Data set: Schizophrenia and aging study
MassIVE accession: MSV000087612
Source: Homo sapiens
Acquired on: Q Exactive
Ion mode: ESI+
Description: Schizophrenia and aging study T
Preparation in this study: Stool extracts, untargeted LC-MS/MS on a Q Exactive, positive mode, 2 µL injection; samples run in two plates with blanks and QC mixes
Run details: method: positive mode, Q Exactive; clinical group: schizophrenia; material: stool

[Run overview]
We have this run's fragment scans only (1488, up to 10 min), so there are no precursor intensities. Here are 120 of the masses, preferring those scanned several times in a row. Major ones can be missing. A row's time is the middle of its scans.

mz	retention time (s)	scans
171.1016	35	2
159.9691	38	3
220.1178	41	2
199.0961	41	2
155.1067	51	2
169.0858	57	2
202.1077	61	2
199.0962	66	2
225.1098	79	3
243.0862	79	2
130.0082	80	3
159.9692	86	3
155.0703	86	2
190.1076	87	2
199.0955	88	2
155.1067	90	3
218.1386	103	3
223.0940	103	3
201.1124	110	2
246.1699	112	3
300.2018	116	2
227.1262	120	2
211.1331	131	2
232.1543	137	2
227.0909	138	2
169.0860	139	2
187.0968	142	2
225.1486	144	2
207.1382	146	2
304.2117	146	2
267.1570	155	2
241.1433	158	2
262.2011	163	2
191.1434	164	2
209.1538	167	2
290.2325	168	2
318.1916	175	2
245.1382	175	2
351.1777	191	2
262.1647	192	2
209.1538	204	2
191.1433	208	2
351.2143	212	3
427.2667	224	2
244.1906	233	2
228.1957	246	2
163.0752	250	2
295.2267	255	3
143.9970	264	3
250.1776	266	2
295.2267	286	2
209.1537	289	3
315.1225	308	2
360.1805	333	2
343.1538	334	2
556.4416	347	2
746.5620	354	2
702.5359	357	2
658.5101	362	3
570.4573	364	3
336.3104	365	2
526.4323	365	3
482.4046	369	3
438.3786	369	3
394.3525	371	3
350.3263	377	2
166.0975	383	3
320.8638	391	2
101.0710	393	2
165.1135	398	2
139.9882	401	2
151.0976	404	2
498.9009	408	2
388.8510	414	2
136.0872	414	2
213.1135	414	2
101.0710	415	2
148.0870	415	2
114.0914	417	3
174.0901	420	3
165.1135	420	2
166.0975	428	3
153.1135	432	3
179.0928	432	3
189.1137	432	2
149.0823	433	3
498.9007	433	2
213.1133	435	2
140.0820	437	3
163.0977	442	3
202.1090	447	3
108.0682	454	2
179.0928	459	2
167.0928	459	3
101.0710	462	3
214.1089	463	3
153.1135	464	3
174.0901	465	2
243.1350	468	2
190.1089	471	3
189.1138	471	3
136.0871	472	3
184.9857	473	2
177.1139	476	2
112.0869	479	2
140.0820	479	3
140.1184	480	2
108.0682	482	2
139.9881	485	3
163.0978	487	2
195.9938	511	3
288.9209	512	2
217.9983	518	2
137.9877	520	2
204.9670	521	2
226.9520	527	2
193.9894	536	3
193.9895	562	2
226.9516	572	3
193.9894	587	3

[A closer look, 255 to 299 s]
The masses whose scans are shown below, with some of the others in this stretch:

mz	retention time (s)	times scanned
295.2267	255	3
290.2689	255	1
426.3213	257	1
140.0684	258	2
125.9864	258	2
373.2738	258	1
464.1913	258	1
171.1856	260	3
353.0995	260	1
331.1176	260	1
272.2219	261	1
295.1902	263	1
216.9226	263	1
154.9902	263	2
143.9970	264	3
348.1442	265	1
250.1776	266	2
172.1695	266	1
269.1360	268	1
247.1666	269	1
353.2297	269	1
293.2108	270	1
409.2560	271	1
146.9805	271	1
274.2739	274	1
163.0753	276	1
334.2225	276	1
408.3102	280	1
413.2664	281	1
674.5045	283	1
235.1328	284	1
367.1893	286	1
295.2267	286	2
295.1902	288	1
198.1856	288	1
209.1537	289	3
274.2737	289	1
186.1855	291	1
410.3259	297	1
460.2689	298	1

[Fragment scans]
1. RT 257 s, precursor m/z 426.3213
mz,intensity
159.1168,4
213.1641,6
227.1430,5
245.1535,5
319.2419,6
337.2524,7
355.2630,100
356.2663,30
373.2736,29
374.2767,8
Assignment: Assigned product ions: 373.2736 C24H37O3+, 355.2630 C24H35O2+, 337.2524 C24H33O+, 213.1641 C16H21+. Neutral formula C24H40O5 ([M+NH4]+); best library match cholic acid, SMILES C(CC(C)C1CCC2C3C(O)CC4CC(O)CCC4(C)C3CC(O)C12C)C(=O)O.

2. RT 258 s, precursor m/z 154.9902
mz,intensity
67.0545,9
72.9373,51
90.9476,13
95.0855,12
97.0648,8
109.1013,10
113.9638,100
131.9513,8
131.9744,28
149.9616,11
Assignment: Likely iron adduct ion: FeC4H7N2O+.

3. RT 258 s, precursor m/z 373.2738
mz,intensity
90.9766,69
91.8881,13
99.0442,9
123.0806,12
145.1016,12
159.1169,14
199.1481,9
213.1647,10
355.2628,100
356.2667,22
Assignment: Appears at about the same time as scan 1, and the two masses fit one molecule, C24H40O5, as [M+NH4]+ there and [M+H-2H2O]+ here. That would make the ion C24H37O3+.

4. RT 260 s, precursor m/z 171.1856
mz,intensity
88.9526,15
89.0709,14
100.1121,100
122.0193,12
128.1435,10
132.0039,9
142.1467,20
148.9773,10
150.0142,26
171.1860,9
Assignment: Fragments: 128.1435 C8H18N+, 100.1121 C6H14N+. Likely formula C10H22N2 ([M+H]+, ion C10H23N2+).

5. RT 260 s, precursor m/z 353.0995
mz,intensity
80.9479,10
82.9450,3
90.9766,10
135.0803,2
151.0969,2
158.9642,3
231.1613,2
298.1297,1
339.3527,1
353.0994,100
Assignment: Composition C18H18NaO6+; not identified further. Another ion of the same compound would help confirm this.

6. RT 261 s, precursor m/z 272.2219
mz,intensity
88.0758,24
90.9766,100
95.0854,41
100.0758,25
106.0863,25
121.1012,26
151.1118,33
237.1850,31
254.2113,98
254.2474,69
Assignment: Peaks explained: 254.2113 C15H28NO2+, 95.0854 C7H11+. Composition C15H30NO3+; not identified further.

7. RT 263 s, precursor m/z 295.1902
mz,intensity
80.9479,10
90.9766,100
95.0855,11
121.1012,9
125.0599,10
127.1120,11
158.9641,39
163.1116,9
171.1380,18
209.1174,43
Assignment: Fragments: 209.1174 C12H17O3+, 171.1380 C10H19O2+. Best ion formula, uncertain: C17H27O4+. Some main peaks are unassigned, so the spectrum may be mixed.

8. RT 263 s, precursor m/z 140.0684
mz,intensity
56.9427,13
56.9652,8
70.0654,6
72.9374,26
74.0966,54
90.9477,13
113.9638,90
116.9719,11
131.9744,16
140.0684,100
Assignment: Best ion formula, uncertain: C5H11NNaO2+. The call may need more than this one scan. Some main peaks are unassigned, so the spectrum may be mixed.

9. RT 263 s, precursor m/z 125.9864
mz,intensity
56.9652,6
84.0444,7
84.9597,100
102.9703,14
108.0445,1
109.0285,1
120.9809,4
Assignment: Likely calcium adduct ion: CaC3H4NO2+.

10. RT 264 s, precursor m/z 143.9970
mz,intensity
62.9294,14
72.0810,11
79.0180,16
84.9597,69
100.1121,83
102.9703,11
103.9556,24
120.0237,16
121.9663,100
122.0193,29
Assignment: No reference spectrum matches. No confident formula. Small ions: 79.0180 C5H3O+.

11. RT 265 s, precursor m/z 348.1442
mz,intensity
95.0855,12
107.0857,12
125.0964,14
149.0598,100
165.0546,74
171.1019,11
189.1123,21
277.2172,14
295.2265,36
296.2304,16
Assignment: Assigned ions: 189.1123 C9H17O4+, 165.0546 C9H9O3+, 149.0598 C9H9O2+. Likely formula C18H18O6 ([M+NH4]+, ion C18H22NO6+).
Chance of each structure for C18H18O6 [M+NH4]+:
  6% O=C(OCCOCCOC(=O)c1ccc(O)cc1)c1ccccc1 (in silico)
  4% O=C(OCCOCCOC(=O)c1ccccc1O)c1ccccc1 (in silico)
  90% something else

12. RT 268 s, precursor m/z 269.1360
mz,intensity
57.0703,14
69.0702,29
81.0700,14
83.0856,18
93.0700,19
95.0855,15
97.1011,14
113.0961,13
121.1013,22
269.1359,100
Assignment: Best ion formula, uncertain: C12H22NaO5+. The call may need more than this one scan.

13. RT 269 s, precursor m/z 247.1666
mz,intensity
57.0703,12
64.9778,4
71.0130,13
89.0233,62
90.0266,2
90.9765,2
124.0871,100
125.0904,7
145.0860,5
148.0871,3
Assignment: Composition C14H24NaO2+; not identified further. Another ion of the same compound would help confirm this.

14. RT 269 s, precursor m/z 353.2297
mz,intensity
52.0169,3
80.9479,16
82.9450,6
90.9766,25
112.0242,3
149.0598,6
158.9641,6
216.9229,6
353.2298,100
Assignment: Best ion formula, uncertain: C18H34NaO5+. This scan alone may not settle the call.

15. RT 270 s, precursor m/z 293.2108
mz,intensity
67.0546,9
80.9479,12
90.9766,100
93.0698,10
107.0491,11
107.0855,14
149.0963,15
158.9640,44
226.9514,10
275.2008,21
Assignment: Fragment formulas: 275.2008 C18H27O2+, 149.0963 C10H13O+. Composition C18H29O3+; not identified further. Some main peaks are unassigned, so the spectrum may be mixed.

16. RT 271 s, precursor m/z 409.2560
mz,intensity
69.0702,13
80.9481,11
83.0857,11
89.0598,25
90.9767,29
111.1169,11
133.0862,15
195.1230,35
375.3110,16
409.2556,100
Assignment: Likely formula C21H38O6 ([M+Na]+, ion C21H38NaO6+). Another ion of the same compound would help confirm this.

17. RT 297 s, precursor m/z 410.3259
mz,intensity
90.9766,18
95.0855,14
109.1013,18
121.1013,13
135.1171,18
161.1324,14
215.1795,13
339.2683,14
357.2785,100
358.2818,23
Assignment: Fragments: 357.2785 C24H37O2+, 135.1171 C10H15+, 109.1013 C8H13+, 95.0855 C7H11+. Best ion formula, uncertain: C24H44NO4+.
Chance of each structure for C24H40O4 [M+NH4]+:
  10% Hyodeoxycholic acid, CC(CCC(=O)O)C1CCC2C3CC(O)C4CC(O)CCC4(C)C3CCC12C
  4% Deoxycholic acid, CC(CCC(=O)O)C1CCC2C3CCC4CC(O)CCC4(C)C3CC(O)C12C
  3% ChenoDeoxyCholic acid, CC(CCC(=O)O)C1CCC2C3C(O)CC4CC(O)CCC4(C)C3CCC12C
  83% something else

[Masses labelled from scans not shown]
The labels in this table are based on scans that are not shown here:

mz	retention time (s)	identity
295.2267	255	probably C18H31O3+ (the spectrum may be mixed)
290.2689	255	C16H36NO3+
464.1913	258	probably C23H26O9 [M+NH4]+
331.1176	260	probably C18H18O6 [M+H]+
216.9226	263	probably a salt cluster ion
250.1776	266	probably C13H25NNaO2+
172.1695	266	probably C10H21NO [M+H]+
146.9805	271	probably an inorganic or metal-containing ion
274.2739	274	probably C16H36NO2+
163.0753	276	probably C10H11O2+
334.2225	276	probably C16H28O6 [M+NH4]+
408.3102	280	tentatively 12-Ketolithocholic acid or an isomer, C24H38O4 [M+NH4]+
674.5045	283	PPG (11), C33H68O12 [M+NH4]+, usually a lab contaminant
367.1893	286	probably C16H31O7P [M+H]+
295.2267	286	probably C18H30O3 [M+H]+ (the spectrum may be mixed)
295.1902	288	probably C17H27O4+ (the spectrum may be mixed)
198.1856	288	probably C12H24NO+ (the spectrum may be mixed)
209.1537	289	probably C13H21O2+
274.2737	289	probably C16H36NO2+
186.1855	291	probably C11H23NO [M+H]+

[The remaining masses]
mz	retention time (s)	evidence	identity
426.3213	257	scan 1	putatively cholic acid, C24H40O5 [M+NH4]+
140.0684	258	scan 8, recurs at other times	tentatively C5H11NNaO2+ (the spectrum may be mixed) (perhaps background, or a peak's tail)
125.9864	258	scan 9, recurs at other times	probably a calcium adduct ion (perhaps background, or a peak's tail)
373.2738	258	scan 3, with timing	probably [M+H-2H2O]+ of the molecule that gives 426.3213 (putatively cholic acid)
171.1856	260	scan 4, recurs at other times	probably C10H22N2 [M+H]+ (perhaps background, or a peak's tail)
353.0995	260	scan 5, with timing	probably [M+Na]+ of the molecule that gives 331.1176 (C18H18O6)
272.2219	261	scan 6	C15H30NO3+
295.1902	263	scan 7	tentatively C17H27O4+ (the spectrum may be mixed)
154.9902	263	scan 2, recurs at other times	probably an iron adduct ion (perhaps background, or a peak's tail)
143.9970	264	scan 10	not assigned
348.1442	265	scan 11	probably C18H18O6 [M+NH4]+
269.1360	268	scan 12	tentatively C12H22NaO5+
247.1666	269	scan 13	probably C14H24NaO2+
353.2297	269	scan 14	tentatively C18H34NaO5+
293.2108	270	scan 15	probably C18H29O3+ (the spectrum may be mixed)
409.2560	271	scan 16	probably C21H38O6 [M+Na]+
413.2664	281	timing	probably [M+Na]+ of the molecule that gives 408.3102 (tentatively 12-Ketolithocholic acid or an isomer)
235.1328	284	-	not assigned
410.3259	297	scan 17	tentatively C24H44NO4+
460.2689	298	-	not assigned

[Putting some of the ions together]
- At 257 s, 2 masses probably come from one molecule, putatively cholic acid (C24H40O5): 426.3213 [M+NH4]+ and 373.2738 [M+H-2H2O]+.
- At 260 s, 2 masses probably come from one molecule, C18H18O6: 331.1176 [M+H]+ and 353.0995 [M+Na]+.
- At 280 s, 2 masses probably come from one molecule, tentatively 12-Ketolithocholic acid or an isomer (C24H38O4): 408.3102 [M+NH4]+ and 413.2664 [M+Na]+.